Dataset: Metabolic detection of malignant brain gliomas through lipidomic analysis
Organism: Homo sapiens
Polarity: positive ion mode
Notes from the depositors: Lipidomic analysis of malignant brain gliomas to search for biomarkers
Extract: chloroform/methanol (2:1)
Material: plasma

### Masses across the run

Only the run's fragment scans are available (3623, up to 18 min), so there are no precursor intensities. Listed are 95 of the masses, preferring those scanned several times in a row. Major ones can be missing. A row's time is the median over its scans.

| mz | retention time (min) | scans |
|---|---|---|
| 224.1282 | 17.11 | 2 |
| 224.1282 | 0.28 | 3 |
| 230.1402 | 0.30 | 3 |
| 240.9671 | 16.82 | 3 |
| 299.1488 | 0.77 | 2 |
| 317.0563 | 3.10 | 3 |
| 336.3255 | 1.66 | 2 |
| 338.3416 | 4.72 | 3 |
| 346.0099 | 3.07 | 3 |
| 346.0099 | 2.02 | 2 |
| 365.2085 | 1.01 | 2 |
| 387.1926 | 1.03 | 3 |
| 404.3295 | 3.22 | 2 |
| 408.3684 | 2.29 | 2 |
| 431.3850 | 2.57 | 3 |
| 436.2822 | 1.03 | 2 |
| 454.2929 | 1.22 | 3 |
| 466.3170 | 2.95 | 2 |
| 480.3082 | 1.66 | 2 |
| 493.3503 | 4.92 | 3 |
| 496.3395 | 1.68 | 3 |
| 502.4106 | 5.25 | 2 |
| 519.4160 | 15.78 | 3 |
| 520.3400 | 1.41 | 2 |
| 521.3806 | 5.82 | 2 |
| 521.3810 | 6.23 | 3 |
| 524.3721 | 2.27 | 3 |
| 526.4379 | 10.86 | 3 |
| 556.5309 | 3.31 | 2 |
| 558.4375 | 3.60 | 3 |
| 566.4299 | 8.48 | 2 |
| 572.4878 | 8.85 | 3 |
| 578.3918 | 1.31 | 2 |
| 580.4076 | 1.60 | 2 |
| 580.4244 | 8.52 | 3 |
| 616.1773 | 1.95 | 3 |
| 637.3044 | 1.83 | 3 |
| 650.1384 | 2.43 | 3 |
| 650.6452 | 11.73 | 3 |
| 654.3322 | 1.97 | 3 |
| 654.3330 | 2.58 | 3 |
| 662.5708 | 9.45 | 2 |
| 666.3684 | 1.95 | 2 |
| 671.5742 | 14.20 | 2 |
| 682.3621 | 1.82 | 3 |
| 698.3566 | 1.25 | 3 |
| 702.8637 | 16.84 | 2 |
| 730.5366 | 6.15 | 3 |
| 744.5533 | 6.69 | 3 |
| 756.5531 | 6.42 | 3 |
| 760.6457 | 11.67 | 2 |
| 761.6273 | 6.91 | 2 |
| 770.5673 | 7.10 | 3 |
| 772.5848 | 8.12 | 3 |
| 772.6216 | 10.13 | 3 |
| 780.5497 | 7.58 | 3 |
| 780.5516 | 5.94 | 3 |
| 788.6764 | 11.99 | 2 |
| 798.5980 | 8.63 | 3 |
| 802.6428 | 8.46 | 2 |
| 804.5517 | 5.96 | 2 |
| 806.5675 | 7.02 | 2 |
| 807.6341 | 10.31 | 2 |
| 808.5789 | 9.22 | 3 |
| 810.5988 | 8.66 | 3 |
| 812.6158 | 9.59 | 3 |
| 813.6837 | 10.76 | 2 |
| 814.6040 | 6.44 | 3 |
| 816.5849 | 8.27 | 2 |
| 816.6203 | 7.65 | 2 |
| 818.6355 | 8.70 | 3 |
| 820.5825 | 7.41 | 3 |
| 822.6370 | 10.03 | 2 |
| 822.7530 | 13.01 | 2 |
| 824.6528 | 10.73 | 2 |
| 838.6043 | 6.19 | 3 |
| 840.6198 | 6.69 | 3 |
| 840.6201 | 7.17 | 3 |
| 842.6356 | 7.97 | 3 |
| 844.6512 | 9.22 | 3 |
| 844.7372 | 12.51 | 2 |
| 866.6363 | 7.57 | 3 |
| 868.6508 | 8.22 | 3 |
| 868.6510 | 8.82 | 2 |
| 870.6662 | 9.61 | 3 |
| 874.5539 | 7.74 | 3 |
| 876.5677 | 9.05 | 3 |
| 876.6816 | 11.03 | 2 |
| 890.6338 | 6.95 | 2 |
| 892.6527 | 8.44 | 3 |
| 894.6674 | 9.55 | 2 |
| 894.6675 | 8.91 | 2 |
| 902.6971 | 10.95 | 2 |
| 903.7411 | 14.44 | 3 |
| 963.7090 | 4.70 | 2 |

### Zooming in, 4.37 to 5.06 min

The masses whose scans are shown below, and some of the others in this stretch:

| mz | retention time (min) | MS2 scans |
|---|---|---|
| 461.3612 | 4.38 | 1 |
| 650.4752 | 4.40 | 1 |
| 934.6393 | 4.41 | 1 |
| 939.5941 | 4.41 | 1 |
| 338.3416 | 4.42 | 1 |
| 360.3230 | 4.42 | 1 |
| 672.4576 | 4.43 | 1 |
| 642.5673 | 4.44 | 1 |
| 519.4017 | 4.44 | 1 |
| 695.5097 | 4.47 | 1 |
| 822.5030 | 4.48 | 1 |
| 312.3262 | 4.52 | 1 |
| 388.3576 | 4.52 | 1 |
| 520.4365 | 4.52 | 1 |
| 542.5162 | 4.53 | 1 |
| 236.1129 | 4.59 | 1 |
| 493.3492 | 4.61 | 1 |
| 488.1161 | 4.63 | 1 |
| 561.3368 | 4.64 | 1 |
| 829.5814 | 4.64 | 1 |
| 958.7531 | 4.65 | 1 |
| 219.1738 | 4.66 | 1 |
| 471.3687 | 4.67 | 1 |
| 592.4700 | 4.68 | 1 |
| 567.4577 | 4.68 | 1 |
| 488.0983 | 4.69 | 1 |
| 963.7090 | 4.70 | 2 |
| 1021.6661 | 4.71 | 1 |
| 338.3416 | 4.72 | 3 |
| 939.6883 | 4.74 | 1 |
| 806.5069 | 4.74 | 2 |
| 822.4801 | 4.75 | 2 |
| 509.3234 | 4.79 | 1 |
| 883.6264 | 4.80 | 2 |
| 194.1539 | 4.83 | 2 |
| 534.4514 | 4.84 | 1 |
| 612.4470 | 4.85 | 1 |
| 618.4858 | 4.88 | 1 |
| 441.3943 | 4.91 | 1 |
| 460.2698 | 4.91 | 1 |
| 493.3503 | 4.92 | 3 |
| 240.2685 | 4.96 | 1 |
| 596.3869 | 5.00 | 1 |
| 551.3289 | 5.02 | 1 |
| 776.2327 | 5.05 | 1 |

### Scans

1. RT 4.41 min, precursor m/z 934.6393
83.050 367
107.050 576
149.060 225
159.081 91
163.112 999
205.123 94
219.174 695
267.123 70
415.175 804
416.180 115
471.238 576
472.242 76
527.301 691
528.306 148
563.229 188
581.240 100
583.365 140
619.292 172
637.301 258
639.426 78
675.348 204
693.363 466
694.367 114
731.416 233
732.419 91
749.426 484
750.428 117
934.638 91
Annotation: [M+NH4]+ of C56H84O10, probably CC(C)(C)c1cc(CCC(=O)OCC(CO)(COC(=O)CCc2cc(C(C)(C)C)c(O)c(C(C)(C)C)c2)COC(=O)CCc2cc(C(C)(C)C)c(O)c(C(C)(C)C)c2)cc(C(C)(C)C)c1O.
Peak formulas, by exact mass: 934.638 precursor; 749.426 C44H61O10+; 693.363 C40H53O10+; 639.426 C39H59O7+; 637.301 C36H45O10+; 583.365 C35H51O7+; 581.240 C32H37O10+; 527.301 C31H43O7+; 471.238 C27H35O7+; 415.175 C23H27O7+; 267.123 C14H19O5+; 219.174 C15H23O+ from *Cc1cc(C(C)(C)C)c(O)c(C(C)(C)C)c1; 205.123 C13H17O2+; 163.112 C11H15O+; 159.081 C11H11O+; 149.060 C9H9O2+; 107.050 C7H7O+ hydroxybenzyl; 83.050 C5H7O+
Ranked candidates for C56H84O10 [M+NH4]+: CC(C)(C)c1cc(CCC(=O)OCC(CO)(COC(=O)CCc2cc(C(C)(C)C)c(O)c(C(C)(C)C)c2)COC(=O)CCc2cc(C(C)(C)C)c(O)c(C(C)(C)C)c2)cc(C(C)(C)C)c1O: 75%; something else: 25%

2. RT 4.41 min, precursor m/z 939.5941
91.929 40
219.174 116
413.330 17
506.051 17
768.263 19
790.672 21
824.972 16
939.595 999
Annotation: Elutes with scan 1, and the two masses fit one molecule, C56H84O10, as [M+NH4]+ there and [M+Na]+ here. [M+Na]+ of C56H84O10, probably CC(C)(C)c1cc(CCC(=O)OCC(CO)(COC(=O)CCc2cc(C(C)(C)C)c(O)c(C(C)(C)C)c2)COC(=O)CCc2cc(C(C)(C)C)c(O)c(C(C)(C)C)c2)cc(C(C)(C)C)c1O. This ion alone may not settle the call.
Peak formulas, by exact mass: 939.595 precursor; 413.330 C24H45O5+; 219.174 C15H23O+ from *Cc1cc(C(C)(C)C)c(O)c(C(C)(C)C)c1

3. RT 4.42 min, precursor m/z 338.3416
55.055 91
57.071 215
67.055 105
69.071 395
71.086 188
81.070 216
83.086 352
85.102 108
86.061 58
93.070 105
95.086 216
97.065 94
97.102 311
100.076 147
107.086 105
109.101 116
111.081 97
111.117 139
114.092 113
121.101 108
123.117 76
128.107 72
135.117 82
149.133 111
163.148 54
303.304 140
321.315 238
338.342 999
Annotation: C22H44NO+; most likely C22H43NO as [M+H]+. No structure assigned. Likely class: Fatty Acyls.
Peak formulas, by exact mass: 338.342 precursor; 303.304 C22H39+ loss of H2O + NH3; 163.148 C12H19+; 149.133 C11H17+; 135.117 C10H15+; 128.107 C7H14NO+; 123.117 C9H15+; 121.101 C9H13+; 114.092 C6H12NO+; 111.117 C8H15+; 111.081 C7H11O+; 109.101 C8H13+; 107.086 C8H11+; 100.076 C5H10NO+; 97.102 C7H13+; 97.065 C6H9O+; 95.086 C7H11+; 93.070 C7H9+; 86.061 C4H8NO+; 85.102 C6H13+; 83.086 C6H11+; 81.070 C6H9+; 71.086 C5H11+; 69.071 C5H9+; 67.055 C5H7+; 57.071 C4H9+; 55.055 C4H7+

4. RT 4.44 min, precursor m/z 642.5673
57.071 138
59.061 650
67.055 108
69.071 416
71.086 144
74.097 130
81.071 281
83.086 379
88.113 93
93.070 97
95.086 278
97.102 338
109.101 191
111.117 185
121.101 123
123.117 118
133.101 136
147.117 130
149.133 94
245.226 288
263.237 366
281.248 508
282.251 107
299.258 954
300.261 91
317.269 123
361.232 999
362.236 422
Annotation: Best ion formula, uncertain: C38H76NO6+.
Peak formulas, by exact mass: 317.269 C18H37O4+; 299.258 C18H35O3+; 281.248 C18H33O2+; 245.226 C18H29+; 149.133 C11H17+; 147.117 C11H15+; 133.101 C10H13+; 123.117 C9H15+; 121.101 C9H13+; 111.117 C8H15+; 109.101 C8H13+; 97.102 C7H13+; 95.086 C7H11+; 93.070 C7H9+; 83.086 C6H11+; 81.071 C6H9+; 71.086 C5H11+; 69.071 C5H9+; 67.055 C5H7+; 57.071 C4H9+

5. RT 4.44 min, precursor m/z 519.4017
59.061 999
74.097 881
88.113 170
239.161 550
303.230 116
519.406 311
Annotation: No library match. No confident formula. By mass alone: 88.113 C5H14N+, 74.097 C4H12N+, 59.061 C2H7N2+.

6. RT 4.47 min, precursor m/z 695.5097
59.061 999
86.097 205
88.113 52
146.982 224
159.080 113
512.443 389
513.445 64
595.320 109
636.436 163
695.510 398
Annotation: C37H73N2NaO6P+; most likely C37H73N2O6P as [M+Na]+. No structure assigned.
Peak formulas, by exact mass: 695.510 precursor; 636.436 C34H64NNaO6P+ loss of C3H9N; 512.443 C32H59NNaO2+; 159.080 C11H11O+; 146.982 C2H5NaO4P+; 88.113 C5H14N+; 86.097 C5H12N+; 59.061 C2H7N2+

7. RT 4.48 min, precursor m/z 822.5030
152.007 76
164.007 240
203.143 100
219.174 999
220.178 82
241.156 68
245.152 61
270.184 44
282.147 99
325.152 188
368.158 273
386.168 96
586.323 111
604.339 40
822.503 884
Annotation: C48H69N3NaO7+; most likely C48H69N3O7 as [M+Na]+. No structure assigned.
Peak formulas, by exact mass: 822.503 precursor; 386.168 C27H20N3+; 368.158 C18H23N3NaO4+; 325.152 C17H22N2NaO3+; 270.184 C16H25NNaO+; 245.152 C14H22NaO2+; 219.174 C15H23O+; 203.143 C14H19O+; 164.007 C4H3N3NaO3+; 152.007 C3H3N3NaO3+
Ranked candidates for C48H69N3O7 [M+Na]+: CC(C)(C)c1cc(Cn2c(=O)n(Cc3cc(C(C)(C)C)c(O)c(C(C)(C)C)c3)c(=O)n(Cc3cc(C(C)(C)C)c(O)c(C(C)(C)CO)c3)c2=O)cc(C(C)(C)C)c1O (in silico): 7%; CC(C)(C)c1cc(Cn2c(=O)n(Cc3cc(C(C)(C)C)c(O)c(C(C)(C)C)c3)c(=O)n(C(O)c3cc(C(C)(C)C)c(O)c(C(C)(C)C)c3)c2=O)cc(C(C)(C)C)c1O (in silico): 4%; CC(C)(C)c1cc(Cn2c(=O)n(Cc3cc(C(C)(C)C)c(O)c(C(C)(C)C)c3)c(=O)n(Cc3cc(C(C)(C)C)c(O)c(C(C)(C)C)c3O)c2=O)cc(C(C)(C)C)c1O (in silico): 4%; something else: 85%

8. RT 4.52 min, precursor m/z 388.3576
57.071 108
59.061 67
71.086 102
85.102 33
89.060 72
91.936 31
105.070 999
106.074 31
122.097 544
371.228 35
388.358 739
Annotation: [M+H]+ of C26H45NO; a weak lead is N-(2-phenylethyl)octadecanamide, CCCCCCCCCCCCCCCCCC(=O)NCCc1ccccc1 or something close to it. This structure is predicted, not taken from a compound database. Likely class: Fatty Acyls.
Peak formulas, by exact mass: 388.358 precursor; 122.097 C8H12N+; 105.070 C8H9+; 71.086 C5H11+; 57.071 C4H9+

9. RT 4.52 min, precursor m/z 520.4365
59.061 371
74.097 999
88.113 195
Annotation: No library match. No confident formula. By mass alone: 88.113 C5H14N+, 74.097 C4H12N+, 59.061 C2H7N2+.

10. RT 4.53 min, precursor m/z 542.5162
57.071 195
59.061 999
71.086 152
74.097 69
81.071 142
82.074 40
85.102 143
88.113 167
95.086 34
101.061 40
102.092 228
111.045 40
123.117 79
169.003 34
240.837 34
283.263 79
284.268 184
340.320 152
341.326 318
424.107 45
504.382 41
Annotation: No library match. No confident formula. By mass alone: 123.117 C9H15+, 102.092 C5H12NO+, 88.113 C5H14N+, 85.102 C6H13+, 81.071 C6H9+, 74.097 C4H12N+, 71.086 C5H11+, 59.061 C2H7N2+, 57.071 C4H9+.

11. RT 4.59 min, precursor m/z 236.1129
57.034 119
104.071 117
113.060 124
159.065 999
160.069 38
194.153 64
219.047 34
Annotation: [M+NH4]+ of C9H14O6; probably triacetin, CC(=O)OCC(COC(C)=O)OC(C)=O or a near isomer.
Peak formulas, by exact mass: 159.065 C7H11O4+ loss of C2H7NO2; 113.060 C6H9O2+; 57.034 C3H5O+
Ranked candidates for C9H14O6 [M+NH4]+: triacetin, CC(=O)OCC(COC(C)=O)OC(C)=O: 42%; 1,1-diacetyloxypropan-2-yl acetate, CC(=O)OC(C)C(OC(C)=O)OC(C)=O: 4%; something else: 54%

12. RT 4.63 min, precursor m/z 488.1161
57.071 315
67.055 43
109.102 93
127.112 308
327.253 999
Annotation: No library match. No confident formula. By mass alone: 109.102 C8H13+, 57.071 C4H9+.

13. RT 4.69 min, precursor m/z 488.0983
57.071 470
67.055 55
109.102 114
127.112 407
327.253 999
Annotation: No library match. No confident formula. By mass alone: 109.102 C8H13+, 67.055 C5H7+, 57.071 C4H9+.

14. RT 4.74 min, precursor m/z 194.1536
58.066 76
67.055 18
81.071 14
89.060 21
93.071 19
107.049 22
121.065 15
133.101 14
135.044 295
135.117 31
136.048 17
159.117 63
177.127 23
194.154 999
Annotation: C12H20NO+; most likely C12H19NO as [M+H]+. No structure assigned.

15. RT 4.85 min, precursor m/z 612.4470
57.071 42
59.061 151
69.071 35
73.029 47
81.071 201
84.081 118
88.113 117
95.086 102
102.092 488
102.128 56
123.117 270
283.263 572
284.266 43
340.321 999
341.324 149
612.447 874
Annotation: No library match. No confident formula. By mass alone: 123.117 C9H15+, 102.128 C6H16N+, 102.092 C5H12NO+, 95.086 C7H11+, 88.113 C5H14N+, 84.081 C5H10N+, 81.071 C6H9+, 59.061 C2H7N2+.

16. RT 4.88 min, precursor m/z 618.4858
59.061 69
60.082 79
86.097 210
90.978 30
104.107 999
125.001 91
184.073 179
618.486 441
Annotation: Probably LPC O-26:2, C34H68NO6P, as [M+H]+.
Peak formulas, by exact mass: 618.486 precursor; 184.073 C5H15NO4P+; 125.001 C2H6O4P+; 104.107 C5H14NO+; 86.097 C5H12N+; 60.082 C3H10N+

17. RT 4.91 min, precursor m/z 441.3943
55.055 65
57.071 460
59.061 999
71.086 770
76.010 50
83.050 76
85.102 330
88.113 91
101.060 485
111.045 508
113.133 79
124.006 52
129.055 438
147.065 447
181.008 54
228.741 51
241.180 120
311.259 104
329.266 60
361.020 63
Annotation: C27H53O4+; most likely C27H52O4 as [M+H]+. No structure assigned. Likely class: Fatty Acyls.
Peak formulas, by exact mass: 311.259 C19H35O3+; 241.180 C14H25O3+; 147.065 C6H11O4+; 129.055 C6H9O3+; 113.133 C8H17+; 111.045 C6H7O2+; 101.060 C5H9O2+; 85.102 C6H13+; 83.050 C5H7O+; 71.086 C5H11+; 57.071 C4H9+; 55.055 C4H7+
Ranked candidates for C27H52O4 [M+H]+: CCCCCCCCCCCCCOC(=O)CCCCC(=O)OCCCCCCCC (in silico): 14%; something else: 86%

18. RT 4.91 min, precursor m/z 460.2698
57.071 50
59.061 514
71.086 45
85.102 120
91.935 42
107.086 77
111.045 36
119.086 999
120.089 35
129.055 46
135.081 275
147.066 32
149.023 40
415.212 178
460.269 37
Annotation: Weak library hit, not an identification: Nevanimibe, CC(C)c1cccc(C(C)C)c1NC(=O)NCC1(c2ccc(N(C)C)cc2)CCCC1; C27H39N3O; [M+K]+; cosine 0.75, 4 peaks. No confident formula. Neutral losses: C2H7N to 415.212. By mass alone: 119.086 C9H11+, 107.086 C8H11+, 85.102 C6H13+, 59.061 C2H7N2+, 57.071 C4H9+.

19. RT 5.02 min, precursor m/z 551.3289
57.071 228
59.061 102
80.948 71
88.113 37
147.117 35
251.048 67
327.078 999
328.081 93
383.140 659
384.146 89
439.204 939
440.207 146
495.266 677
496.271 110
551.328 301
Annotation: Tentatively bis(2,4-ditert-butylphenyl) phenyl phosphate, CC(C)(C)c1ccc(OP(=O)(Oc2ccccc2)Oc2ccc(C(C)(C)C)cc2C(C)(C)C)c(C(C)(C)C)c1 (C34H47O4P, [M+H]+). Likely class: Organic phosphoric acids and derivatives.
Peak formulas, by exact mass: 551.328 precursor; 495.266 C30H40O4P+ loss of C4H8; 439.204 C26H32O4P+; 327.078 C18H16O4P+; 251.048 C12H12O4P+; 57.071 C4H9+
Ranked candidates for C34H47O4P [M+H]+: bis(2,4-ditert-butylphenyl) phenyl phosphate, CC(C)(C)c1ccc(OP(=O)(Oc2ccccc2)Oc2ccc(C(C)(C)C)cc2C(C)(C)C)c(C(C)(C)C)c1: 69%; something else: 31%

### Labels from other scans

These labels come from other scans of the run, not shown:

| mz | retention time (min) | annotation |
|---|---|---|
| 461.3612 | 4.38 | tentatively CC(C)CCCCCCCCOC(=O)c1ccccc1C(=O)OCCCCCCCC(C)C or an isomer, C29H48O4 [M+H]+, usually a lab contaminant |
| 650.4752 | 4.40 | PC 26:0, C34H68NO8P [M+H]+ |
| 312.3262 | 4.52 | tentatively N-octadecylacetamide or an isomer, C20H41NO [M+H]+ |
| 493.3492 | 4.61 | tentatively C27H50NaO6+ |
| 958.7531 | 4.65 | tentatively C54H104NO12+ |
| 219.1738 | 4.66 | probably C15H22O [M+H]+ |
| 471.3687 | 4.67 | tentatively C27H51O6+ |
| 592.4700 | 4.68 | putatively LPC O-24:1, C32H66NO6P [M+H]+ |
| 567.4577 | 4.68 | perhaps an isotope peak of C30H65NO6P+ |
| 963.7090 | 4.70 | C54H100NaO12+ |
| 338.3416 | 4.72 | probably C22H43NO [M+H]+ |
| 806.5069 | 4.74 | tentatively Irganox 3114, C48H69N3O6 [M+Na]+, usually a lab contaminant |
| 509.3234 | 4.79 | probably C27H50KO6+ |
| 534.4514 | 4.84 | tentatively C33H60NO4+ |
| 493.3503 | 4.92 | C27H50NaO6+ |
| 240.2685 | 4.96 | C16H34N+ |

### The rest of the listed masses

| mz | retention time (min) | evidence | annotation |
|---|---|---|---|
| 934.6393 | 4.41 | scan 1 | likely CC(C)(C)c1cc(CCC(=O)OCC(CO)(COC(=O)CCc2cc(C(C)(C)C)c(O)c(C(C)(C)C)c2)COC(=O)CCc2cc(C(C)(C)C)c(O)c(C(C)(C)C)c2)cc(C(C)(C)C)c1O, C56H84O10 [M+NH4]+, usually a lab contaminant |
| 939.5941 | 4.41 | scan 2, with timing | probably [M+Na]+ of the molecule that gives 934.6393 (C56H84O10), usually a lab contaminant |
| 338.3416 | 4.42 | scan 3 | probably C22H43NO [M+H]+ |
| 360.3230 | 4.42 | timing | probably [M+Na]+ of the molecule that gives 338.3416 (C22H43NO) |
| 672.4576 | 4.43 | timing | probably [M+Na]+ of the molecule that gives 650.4752 (PC 26:0) |
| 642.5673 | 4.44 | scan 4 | tentatively C38H76NO6+ |
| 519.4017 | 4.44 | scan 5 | unassigned |
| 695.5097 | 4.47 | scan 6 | probably C37H73N2O6P [M+Na]+ |
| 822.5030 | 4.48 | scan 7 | probably C48H69N3O7 [M+Na]+ |
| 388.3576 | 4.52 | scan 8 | tentatively N-(2-phenylethyl)octadecanamide or an isomer, C26H45NO [M+H]+ |
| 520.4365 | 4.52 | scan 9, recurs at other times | unassigned (perhaps background, or a peak's tail) |
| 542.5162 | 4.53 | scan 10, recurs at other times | unassigned (perhaps background, or a peak's tail) |
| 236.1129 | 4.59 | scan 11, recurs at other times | likely triacetin or an isomer, C9H14O6 [M+NH4]+ (perhaps background, or a peak's tail) |
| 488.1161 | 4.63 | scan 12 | unassigned |
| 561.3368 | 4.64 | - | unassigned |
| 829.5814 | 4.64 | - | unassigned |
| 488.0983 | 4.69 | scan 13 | unassigned |
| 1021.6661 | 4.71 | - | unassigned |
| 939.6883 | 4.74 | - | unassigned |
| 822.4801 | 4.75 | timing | probably [M+K]+ of the molecule that gives 806.5069 (tentatively Irganox 3114), usually a lab contaminant |
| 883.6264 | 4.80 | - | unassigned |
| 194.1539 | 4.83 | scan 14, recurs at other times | probably C12H19NO [M+H]+ (perhaps background, or a peak's tail) |
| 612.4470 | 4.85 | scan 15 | unassigned |
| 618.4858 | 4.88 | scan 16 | likely LPC O-26:2, C34H68NO6P [M+H]+ |
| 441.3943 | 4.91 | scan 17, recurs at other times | probably C27H52O4 [M+H]+ (perhaps background, or a peak's tail) |
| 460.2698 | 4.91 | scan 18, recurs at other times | unassigned (perhaps background, or a peak's tail) |
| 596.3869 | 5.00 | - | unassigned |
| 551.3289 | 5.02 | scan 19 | tentatively bis(2,4-ditert-butylphenyl) phenyl phosphate, C34H47O4P [M+H]+, usually a lab contaminant |
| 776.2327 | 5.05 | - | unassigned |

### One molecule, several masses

- At 4.40 min, 2 masses probably come from one molecule, PC 26:0 (C34H68NO8P): 650.4752 [M+H]+ and 672.4576 [M+Na]+.
- At 4.41 min, 2 masses probably come from one molecule, likely CC(C)(C)c1cc(CCC(=O)OCC(CO)(COC(=O)CCc2cc(C(C)(C)C)c(O)c(C(C)(C)C)c2)COC(=O)CCc2cc(C(C)(C)C)c(O)c(C(C)(C)C)c2)cc(C(C)(C)C)c1O (C56H84O10), usually a lab contaminant: 934.6393 [M+NH4]+ and 939.5941 [M+Na]+.
- At 4.42 min, 2 masses probably come from one molecule, C22H43NO: 338.3416 [M+H]+ and 360.3230 [M+Na]+.
- At 4.74 min, 2 masses probably come from one molecule, tentatively Irganox 3114 (C48H69N3O6), usually a lab contaminant: 806.5069 [M+Na]+ and 822.4801 [M+K]+.